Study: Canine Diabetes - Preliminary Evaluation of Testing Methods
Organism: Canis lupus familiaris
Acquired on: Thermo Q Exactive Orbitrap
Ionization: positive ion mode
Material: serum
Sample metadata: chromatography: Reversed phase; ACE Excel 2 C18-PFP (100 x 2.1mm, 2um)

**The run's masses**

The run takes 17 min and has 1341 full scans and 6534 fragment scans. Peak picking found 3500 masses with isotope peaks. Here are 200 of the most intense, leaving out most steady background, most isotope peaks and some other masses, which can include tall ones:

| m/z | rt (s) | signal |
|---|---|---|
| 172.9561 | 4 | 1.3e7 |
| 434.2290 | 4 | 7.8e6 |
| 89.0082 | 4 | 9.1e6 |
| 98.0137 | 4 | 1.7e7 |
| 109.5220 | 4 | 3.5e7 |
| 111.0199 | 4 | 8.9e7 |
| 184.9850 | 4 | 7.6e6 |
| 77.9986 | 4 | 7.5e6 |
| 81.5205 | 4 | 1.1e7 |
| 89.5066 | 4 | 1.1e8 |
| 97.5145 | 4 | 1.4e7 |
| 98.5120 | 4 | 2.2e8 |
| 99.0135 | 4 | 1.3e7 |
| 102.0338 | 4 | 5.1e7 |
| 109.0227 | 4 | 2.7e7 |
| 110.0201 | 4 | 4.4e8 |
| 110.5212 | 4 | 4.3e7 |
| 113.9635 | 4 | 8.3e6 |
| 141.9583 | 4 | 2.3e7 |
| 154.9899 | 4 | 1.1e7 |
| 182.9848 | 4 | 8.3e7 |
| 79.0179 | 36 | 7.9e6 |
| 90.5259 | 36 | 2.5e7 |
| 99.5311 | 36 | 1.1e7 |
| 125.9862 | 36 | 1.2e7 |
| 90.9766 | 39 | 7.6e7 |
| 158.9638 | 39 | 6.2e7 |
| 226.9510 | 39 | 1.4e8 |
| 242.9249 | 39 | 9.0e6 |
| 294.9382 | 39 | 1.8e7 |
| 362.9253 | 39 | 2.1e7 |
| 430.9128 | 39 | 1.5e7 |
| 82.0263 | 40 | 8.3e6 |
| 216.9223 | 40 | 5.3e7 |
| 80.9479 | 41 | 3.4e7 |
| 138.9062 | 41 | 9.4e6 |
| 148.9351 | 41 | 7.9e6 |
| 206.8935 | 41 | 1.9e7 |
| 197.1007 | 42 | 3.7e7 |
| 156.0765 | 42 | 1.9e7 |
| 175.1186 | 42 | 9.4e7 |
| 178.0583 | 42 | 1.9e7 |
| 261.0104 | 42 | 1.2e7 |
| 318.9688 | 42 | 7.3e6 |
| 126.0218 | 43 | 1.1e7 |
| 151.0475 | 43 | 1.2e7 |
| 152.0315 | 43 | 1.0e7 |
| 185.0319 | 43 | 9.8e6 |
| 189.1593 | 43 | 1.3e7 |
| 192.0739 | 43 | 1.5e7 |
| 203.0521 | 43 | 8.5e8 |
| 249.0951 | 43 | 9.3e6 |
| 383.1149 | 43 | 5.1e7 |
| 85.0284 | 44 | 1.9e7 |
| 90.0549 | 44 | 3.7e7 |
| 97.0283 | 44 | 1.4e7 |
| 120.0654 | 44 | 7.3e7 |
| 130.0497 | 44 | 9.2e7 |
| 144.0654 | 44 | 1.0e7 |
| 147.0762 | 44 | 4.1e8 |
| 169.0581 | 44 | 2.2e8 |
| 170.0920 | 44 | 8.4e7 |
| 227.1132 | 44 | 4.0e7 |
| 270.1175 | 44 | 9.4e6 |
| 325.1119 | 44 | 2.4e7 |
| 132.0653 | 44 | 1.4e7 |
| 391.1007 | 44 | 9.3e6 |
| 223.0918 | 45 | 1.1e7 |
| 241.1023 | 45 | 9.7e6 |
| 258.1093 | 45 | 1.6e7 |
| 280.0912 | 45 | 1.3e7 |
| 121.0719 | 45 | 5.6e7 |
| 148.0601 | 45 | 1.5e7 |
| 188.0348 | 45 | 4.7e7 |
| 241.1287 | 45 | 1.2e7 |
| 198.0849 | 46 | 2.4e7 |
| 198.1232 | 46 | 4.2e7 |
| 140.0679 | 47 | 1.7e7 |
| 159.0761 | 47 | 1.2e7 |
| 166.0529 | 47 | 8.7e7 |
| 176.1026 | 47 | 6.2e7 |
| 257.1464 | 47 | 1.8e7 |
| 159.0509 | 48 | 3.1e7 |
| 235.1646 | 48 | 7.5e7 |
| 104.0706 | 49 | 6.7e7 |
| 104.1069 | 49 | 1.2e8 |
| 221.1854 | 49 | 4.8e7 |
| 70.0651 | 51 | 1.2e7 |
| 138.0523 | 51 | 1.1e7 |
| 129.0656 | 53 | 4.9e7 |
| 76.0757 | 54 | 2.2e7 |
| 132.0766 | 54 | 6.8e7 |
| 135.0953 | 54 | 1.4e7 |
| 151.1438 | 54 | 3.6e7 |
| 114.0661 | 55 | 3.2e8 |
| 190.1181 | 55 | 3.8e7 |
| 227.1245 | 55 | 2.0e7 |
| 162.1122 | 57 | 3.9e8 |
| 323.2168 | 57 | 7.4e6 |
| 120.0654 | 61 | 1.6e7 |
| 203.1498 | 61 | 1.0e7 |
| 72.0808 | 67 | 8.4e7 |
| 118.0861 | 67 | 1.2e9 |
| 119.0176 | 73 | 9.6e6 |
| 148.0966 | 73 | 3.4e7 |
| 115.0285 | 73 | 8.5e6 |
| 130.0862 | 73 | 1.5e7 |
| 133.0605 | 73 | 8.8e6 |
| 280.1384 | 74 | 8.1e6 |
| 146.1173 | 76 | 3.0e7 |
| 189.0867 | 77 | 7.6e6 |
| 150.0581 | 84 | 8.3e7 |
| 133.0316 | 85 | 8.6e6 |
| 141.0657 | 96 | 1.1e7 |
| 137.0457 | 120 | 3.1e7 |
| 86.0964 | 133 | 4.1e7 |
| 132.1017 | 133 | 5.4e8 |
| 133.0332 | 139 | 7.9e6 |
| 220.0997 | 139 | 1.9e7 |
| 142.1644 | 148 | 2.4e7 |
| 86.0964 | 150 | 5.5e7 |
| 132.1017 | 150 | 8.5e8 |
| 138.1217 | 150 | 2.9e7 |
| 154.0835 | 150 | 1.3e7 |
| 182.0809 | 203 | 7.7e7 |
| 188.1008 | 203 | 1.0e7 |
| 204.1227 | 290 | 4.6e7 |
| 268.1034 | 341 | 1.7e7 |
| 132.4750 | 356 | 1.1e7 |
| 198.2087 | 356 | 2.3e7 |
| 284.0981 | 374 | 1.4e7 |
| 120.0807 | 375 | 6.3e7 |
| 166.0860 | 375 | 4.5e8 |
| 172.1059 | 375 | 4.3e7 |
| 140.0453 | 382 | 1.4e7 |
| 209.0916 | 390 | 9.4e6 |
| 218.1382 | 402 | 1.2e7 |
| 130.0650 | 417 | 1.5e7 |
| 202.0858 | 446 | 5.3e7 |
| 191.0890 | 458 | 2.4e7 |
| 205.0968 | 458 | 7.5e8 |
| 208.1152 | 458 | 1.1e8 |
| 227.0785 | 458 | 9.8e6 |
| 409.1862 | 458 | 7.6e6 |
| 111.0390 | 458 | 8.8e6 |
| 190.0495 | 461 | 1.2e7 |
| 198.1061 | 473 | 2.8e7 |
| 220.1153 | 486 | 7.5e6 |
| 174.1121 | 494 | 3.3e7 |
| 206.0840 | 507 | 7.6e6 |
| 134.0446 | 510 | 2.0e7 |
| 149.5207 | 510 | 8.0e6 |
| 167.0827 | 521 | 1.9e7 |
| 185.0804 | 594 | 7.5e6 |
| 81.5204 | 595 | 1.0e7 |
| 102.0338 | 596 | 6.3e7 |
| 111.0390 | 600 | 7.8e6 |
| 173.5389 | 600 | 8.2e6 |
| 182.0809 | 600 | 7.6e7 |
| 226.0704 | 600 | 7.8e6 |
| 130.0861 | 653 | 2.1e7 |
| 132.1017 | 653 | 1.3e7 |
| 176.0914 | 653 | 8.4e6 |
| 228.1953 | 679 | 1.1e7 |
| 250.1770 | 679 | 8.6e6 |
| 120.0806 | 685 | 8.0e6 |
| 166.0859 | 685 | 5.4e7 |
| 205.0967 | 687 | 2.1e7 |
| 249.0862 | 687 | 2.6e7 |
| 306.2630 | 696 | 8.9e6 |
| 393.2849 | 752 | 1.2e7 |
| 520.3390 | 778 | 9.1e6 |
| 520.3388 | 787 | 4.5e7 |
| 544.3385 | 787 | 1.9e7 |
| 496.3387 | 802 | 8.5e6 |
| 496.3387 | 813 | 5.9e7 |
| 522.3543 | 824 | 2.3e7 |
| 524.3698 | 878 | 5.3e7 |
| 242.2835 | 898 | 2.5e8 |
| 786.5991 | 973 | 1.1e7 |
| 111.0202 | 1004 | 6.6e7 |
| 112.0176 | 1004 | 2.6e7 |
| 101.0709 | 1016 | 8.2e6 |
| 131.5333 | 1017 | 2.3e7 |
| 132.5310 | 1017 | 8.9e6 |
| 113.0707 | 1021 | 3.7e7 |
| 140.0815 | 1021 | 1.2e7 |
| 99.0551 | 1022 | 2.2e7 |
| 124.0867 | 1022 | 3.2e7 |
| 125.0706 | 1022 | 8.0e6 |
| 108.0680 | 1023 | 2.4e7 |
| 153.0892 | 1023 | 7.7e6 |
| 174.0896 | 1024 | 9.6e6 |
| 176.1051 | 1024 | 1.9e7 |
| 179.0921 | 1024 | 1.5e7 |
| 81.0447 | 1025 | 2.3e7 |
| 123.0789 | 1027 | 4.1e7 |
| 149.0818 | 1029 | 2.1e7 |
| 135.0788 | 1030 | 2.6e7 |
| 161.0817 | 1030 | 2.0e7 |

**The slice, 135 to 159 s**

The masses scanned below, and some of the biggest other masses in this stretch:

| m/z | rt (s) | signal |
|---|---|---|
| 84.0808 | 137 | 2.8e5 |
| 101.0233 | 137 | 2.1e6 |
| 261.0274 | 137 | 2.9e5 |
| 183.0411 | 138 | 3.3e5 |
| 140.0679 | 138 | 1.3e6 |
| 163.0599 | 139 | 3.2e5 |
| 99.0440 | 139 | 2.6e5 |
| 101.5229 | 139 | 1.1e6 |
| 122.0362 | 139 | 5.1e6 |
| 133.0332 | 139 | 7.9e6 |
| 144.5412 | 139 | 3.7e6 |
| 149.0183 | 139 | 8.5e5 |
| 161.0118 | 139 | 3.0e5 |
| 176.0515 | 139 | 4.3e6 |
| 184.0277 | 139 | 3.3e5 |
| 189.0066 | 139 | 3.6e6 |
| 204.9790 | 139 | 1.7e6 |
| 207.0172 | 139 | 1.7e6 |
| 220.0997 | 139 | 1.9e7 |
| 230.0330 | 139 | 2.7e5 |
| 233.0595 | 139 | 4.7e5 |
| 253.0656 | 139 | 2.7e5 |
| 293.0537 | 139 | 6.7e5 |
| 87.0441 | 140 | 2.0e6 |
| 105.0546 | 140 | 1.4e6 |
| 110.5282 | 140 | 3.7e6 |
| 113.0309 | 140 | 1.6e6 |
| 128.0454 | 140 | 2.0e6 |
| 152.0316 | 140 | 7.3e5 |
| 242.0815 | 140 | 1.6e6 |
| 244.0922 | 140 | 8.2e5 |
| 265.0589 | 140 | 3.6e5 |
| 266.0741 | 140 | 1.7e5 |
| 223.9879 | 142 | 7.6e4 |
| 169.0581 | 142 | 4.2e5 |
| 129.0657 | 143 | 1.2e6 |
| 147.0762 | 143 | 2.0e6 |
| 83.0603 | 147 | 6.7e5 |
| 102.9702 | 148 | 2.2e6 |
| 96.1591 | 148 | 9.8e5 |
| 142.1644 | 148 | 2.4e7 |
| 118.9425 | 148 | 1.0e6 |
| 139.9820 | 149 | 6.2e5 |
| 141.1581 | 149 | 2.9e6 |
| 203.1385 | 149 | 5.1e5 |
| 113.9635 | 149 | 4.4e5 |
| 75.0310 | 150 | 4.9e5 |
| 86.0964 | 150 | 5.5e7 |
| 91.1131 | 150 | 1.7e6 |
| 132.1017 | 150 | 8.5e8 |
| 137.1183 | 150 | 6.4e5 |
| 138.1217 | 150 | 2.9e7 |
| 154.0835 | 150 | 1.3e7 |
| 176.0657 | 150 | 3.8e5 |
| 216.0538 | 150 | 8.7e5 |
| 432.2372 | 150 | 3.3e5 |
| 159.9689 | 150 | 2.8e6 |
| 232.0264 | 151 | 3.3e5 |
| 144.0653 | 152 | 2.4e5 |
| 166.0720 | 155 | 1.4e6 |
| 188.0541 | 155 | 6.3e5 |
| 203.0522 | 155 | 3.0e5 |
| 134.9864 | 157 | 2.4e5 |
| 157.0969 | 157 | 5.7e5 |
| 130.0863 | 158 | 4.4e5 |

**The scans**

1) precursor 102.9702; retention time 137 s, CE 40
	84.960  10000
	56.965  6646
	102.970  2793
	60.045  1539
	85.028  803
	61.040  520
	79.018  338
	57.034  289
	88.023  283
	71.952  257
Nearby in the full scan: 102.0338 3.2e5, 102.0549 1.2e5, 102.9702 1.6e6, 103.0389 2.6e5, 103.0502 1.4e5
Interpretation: Probably not a sample metabolite as such: calcium adduct ion, CaC2H2NNa+.

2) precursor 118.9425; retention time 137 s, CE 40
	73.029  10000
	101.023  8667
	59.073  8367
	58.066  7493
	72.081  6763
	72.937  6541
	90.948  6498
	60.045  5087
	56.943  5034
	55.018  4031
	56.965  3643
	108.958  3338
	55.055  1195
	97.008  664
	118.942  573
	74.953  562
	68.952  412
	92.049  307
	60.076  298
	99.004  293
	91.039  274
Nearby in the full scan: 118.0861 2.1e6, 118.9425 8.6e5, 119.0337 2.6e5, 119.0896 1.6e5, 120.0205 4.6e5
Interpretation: Probably not a sample metabolite as such: iron adduct ion, FeCH3O3+. A better scan would help confirm this.

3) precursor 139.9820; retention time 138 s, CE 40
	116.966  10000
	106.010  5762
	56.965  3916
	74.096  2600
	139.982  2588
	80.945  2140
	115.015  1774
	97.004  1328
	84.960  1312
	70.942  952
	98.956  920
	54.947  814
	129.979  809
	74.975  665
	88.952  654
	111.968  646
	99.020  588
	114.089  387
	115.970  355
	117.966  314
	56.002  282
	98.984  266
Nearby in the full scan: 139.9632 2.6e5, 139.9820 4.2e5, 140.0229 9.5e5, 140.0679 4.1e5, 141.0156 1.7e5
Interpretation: Likely inorganic or metal-containing ion. The spectrum may be mixed.

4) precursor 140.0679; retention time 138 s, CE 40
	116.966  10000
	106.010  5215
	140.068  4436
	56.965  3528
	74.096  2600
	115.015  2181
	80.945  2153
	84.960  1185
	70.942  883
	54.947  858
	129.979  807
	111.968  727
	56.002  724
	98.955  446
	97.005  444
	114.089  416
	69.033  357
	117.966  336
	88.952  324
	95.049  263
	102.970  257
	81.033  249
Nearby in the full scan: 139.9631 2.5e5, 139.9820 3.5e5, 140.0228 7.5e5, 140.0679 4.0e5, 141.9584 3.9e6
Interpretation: Likely inorganic or metal-containing ion. A better scan would help confirm this. The spectrum may be mixed.

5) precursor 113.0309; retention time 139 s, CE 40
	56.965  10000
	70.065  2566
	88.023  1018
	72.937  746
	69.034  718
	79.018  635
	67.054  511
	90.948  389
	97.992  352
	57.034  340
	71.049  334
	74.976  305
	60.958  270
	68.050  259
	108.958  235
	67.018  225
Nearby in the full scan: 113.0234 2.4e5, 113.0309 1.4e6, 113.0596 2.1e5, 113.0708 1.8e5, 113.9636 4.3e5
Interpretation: No annotation.

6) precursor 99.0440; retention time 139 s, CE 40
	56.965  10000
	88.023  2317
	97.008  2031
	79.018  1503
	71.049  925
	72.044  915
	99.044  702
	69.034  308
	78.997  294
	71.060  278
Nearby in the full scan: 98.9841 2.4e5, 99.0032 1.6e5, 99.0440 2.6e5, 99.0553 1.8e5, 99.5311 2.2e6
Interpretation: Ion formula probably C5H7O2+. May be an in-source fragment. Much of the strong signal is not assigned to this ion. The spectrum may be mixed.

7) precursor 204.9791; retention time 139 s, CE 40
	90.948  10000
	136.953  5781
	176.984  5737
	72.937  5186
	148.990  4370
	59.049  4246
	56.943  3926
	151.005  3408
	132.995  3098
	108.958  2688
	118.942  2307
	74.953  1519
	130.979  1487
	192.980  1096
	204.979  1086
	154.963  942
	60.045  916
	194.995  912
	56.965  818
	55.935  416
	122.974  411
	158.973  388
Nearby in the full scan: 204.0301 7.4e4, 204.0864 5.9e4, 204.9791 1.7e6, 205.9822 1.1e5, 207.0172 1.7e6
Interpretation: Likely inorganic or metal-containing ion.

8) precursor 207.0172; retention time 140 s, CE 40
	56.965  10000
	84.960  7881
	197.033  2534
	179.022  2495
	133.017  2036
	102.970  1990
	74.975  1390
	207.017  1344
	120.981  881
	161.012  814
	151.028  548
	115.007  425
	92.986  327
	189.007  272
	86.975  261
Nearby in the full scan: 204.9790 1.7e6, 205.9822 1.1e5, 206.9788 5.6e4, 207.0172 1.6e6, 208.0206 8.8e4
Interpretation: Probably not a sample metabolite as such: calcium adduct ion, CaC5H11O6+.

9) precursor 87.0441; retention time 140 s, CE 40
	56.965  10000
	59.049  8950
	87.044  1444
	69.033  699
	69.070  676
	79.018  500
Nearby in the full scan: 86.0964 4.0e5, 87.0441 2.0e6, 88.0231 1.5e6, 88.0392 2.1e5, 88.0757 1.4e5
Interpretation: C4H7O2+; most likely C4H6O2 as [M+H]+. No structure assigned.

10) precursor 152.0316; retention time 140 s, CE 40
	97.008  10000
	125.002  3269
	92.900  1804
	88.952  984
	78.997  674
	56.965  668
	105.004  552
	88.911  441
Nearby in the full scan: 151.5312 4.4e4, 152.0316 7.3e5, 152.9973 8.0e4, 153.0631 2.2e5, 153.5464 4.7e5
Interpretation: Ion formula C5H7NNaO3+; adduct and structure open. Another ion of the same compound would help confirm this. Much of the strong signal is not assigned to this ion.

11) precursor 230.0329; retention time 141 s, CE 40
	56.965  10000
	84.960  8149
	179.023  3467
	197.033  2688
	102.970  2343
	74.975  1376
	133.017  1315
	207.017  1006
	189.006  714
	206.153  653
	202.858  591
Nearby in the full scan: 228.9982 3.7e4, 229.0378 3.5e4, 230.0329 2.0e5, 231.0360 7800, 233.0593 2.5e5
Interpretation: Probably not a sample metabolite as such: calcium adduct ion, CaC7H12NO5+.

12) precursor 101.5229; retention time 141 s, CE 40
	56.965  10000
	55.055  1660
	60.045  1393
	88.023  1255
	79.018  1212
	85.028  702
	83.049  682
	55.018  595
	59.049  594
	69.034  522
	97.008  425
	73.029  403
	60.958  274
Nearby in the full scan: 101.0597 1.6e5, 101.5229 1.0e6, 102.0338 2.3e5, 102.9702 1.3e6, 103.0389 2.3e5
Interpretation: No annotation. The spectrum may be mixed.

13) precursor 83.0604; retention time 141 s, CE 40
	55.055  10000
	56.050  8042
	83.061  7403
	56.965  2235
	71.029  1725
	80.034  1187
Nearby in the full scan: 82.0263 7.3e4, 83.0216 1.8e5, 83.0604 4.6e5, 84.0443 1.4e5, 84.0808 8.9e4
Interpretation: C4H7N2+; most likely C4H6N2 as [M+H]+. No structure assigned.

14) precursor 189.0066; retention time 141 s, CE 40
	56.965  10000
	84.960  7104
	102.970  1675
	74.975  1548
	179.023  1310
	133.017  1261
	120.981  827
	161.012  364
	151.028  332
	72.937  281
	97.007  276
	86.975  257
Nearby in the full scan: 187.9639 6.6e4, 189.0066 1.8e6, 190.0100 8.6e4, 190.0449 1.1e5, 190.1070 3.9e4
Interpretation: Probably not a sample metabolite as such: calcium adduct ion, CaC5H9O5+.

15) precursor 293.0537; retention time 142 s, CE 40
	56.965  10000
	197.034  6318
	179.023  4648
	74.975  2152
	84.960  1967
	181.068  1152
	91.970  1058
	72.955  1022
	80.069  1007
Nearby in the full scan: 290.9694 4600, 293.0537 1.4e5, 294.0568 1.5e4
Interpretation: Likely inorganic or metal-containing ion.

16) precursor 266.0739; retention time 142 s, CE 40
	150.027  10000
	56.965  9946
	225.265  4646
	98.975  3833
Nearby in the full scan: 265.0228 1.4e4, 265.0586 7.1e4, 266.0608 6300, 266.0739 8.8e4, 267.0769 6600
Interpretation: Ion formula probably C9H13N3NaO5+. Much of the strong signal is not assigned to this ion.

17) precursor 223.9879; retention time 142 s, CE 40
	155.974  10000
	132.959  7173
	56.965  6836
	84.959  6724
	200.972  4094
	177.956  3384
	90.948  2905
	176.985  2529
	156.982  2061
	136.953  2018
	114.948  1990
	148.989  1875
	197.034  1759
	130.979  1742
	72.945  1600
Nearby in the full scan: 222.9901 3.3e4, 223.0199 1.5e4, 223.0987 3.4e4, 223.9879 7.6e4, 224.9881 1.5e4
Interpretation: Likely inorganic or metal-containing ion.

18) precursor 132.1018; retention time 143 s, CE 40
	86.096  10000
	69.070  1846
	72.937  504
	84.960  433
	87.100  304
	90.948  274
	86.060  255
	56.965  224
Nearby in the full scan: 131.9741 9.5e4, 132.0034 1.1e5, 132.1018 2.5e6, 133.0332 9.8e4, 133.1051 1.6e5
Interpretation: Tentatively Isoleucine, CCC(C)C(N)C(=O)O or a related isomer (C6H13NO2, [M+H]+). Likely class: Carboxylic acids and derivatives.
Peaks:
86.096 = C5H12N+ loss of CH2O2
69.070 = C5H9+ loss of CH5NO2

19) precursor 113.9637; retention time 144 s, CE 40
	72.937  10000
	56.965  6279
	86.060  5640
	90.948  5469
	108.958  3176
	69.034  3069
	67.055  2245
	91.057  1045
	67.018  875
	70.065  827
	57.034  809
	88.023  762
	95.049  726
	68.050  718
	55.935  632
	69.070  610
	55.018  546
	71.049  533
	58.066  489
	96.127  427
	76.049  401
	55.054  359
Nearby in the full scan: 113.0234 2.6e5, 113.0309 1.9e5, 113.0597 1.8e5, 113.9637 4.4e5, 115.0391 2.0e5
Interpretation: Probably not a sample metabolite as such: iron adduct ion, FeC2H4NO+. A better scan would help confirm this.

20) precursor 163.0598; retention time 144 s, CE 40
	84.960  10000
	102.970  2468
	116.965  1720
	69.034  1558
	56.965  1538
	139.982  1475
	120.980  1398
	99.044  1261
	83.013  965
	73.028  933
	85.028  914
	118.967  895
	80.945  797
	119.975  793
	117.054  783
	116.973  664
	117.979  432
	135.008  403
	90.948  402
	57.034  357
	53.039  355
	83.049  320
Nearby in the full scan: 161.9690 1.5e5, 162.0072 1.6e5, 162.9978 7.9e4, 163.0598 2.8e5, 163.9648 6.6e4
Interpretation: Ion formula probably C6H11O5+. Much of the strong signal is not assigned to this ion.

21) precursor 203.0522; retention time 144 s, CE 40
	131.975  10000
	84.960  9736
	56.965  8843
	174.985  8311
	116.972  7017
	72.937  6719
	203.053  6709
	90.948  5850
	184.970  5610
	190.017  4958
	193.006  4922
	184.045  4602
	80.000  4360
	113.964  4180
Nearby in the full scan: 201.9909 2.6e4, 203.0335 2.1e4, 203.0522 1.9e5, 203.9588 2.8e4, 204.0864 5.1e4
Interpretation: Likely inorganic or metal-containing ion. A better scan would help confirm this.

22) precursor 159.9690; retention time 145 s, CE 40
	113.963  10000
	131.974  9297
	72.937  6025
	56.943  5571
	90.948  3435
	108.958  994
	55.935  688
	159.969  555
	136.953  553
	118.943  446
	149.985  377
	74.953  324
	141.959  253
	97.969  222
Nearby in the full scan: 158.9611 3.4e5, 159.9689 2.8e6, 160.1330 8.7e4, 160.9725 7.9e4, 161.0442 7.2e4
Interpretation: Likely inorganic or metal-containing ion.

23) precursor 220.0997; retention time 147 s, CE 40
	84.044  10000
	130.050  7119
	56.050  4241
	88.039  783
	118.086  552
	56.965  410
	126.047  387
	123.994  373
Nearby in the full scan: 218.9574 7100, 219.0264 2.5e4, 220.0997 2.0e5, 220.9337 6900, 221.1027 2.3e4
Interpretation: Ion formula C9H18NO3S+; adduct and structure open.
Ranked candidates:
9% CCC[S+](C)CC(NC(C)=O)C(=O)O as [M]+ (in silico)
6% 2-acetamido-3-butan-2-ylsulfanylpropanoic acid, CCC(C)SCC(NC(C)=O)C(=O)O as [M+H]+
5% 2-acetamido-3-butylsulfanylpropanoic acid, CCCCSCC(NC(C)=O)C(=O)O as [M+H]+
4% CC[S+](CC)CC(NC(C)=O)C(=O)O as [M]+ (in silico)
76% none of these
Peaks:
130.050 = C5H8NO3+ loss of C4H10S
118.086 = C5H12NO2+
88.039 = C3H6NO2+
84.044 = C4H6NO+
56.050 = C3H6N+

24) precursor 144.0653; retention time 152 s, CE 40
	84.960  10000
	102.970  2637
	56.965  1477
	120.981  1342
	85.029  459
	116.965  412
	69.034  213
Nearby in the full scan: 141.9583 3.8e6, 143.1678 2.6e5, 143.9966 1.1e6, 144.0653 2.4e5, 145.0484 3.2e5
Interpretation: Ion formula C6H10NO3+; adduct and structure open. Another ion of the same compound would help confirm this. Much of the strong signal is not assigned to this ion. The spectrum may be mixed.

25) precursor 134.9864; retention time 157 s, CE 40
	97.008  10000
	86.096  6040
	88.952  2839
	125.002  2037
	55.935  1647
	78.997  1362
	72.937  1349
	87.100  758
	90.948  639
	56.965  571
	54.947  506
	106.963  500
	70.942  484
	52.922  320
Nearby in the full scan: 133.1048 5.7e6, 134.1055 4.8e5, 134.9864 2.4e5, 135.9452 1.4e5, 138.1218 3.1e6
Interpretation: Likely inorganic or metal-containing ion. A better scan would help confirm this.

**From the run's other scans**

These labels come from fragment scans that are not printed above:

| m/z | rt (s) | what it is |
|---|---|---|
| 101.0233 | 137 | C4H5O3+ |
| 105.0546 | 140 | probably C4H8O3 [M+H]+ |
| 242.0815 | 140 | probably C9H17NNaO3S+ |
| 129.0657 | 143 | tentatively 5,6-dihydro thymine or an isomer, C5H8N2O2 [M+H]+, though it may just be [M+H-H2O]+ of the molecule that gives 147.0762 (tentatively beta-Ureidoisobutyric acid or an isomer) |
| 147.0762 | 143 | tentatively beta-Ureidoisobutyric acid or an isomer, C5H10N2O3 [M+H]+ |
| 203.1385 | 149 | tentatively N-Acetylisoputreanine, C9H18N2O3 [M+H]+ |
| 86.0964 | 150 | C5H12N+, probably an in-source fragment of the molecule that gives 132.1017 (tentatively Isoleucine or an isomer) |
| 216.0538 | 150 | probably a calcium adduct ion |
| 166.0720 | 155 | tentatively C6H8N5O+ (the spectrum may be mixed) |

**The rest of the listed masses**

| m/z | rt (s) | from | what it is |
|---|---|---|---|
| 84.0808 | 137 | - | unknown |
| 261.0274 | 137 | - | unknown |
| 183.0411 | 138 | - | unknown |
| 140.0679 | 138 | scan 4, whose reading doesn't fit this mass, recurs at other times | unknown (perhaps background, or a peak's tail) |
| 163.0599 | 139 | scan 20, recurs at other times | tentatively C6H11O5+ (the spectrum may be mixed) (perhaps background, or a peak's tail) |
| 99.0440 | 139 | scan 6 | tentatively C5H7O2+ (the spectrum may be mixed) |
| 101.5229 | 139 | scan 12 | unknown |
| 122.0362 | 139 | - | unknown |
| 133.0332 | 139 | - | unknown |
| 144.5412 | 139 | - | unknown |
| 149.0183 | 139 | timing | probably [M+2Na-H]+ of the molecule that gives 105.0546 (C4H8O3) |
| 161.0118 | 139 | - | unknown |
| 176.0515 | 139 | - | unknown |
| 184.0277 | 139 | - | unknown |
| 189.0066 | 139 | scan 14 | probably a calcium adduct ion |
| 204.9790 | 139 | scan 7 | probably an inorganic or metal-containing ion |
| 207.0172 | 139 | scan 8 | probably a calcium adduct ion |
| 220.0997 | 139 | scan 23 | C9H18NO3S+ |
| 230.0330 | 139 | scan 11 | probably a calcium adduct ion |
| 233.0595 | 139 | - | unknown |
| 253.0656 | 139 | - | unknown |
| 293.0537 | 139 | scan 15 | probably an inorganic or metal-containing ion |
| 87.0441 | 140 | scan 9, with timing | probably [M+H-H2O]+ of the molecule that gives 105.0546 (C4H8O3) |
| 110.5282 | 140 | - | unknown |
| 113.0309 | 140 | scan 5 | unknown |
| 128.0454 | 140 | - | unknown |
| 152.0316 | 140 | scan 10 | probably C5H7NNaO3+ (the spectrum may be mixed) |
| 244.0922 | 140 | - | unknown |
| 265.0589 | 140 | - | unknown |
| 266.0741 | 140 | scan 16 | tentatively C9H13N3NaO5+ (the spectrum may be mixed) |
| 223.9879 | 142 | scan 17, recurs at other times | probably an inorganic or metal-containing ion (perhaps background, or a peak's tail) |
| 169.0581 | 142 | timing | probably [M+Na]+ of the molecule that gives 147.0762 (tentatively beta-Ureidoisobutyric acid or an isomer) |
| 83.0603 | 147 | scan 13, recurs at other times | probably C4H6N2 [M+H]+ (perhaps background, or a peak's tail) |
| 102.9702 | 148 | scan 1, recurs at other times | probably a calcium adduct ion (perhaps background, or a peak's tail) |
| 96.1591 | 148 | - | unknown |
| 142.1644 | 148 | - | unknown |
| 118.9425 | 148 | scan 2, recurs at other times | probably an iron adduct ion (perhaps background, or a peak's tail) |
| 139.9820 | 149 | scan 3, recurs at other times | probably an inorganic or metal-containing ion (perhaps background, or a peak's tail) |
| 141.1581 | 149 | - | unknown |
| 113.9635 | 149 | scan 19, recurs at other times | probably an iron adduct ion (perhaps background, or a peak's tail) |
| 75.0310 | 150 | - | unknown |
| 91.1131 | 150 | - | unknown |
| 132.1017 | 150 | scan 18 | tentatively Isoleucine or an isomer, C6H13NO2 [M+H]+ |
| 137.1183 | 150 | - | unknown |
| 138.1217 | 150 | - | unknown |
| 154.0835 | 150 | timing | probably [M+Na]+ of the molecule that gives 132.1017 (tentatively Isoleucine or an isomer) |
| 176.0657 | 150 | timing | probably [M+2Na-H]+ of the molecule that gives 132.1017 (tentatively Isoleucine or an isomer) |
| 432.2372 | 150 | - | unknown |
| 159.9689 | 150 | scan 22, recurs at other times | probably an inorganic or metal-containing ion (perhaps background, or a peak's tail) |
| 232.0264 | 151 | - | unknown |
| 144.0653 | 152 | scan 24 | probably C6H10NO3+ (the spectrum may be mixed) |
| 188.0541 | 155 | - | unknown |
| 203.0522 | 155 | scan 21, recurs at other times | probably an inorganic or metal-containing ion (perhaps background, or a peak's tail) |
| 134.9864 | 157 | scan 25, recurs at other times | probably an inorganic or metal-containing ion (perhaps background, or a peak's tail) |
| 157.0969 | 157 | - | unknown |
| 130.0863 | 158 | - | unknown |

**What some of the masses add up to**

- At 140 s, 3 masses probably come from one molecule, C4H8O3: 105.0546 [M+H]+, 87.0441 [M+H-H2O]+ and 149.0183 [M+2Na-H]+.
- At 143 s, 2 masses probably come from one molecule, tentatively beta-Ureidoisobutyric acid or an isomer (C5H10N2O3): 147.0762 [M+H]+ and 169.0581 [M+Na]+.
- At 150 s, 4 masses probably come from one molecule, tentatively Isoleucine or an isomer (C6H13NO2): 132.1017 [M+H]+, 154.0835 [M+Na]+, 176.0657 [M+2Na-H]+ and 86.0964 fragment.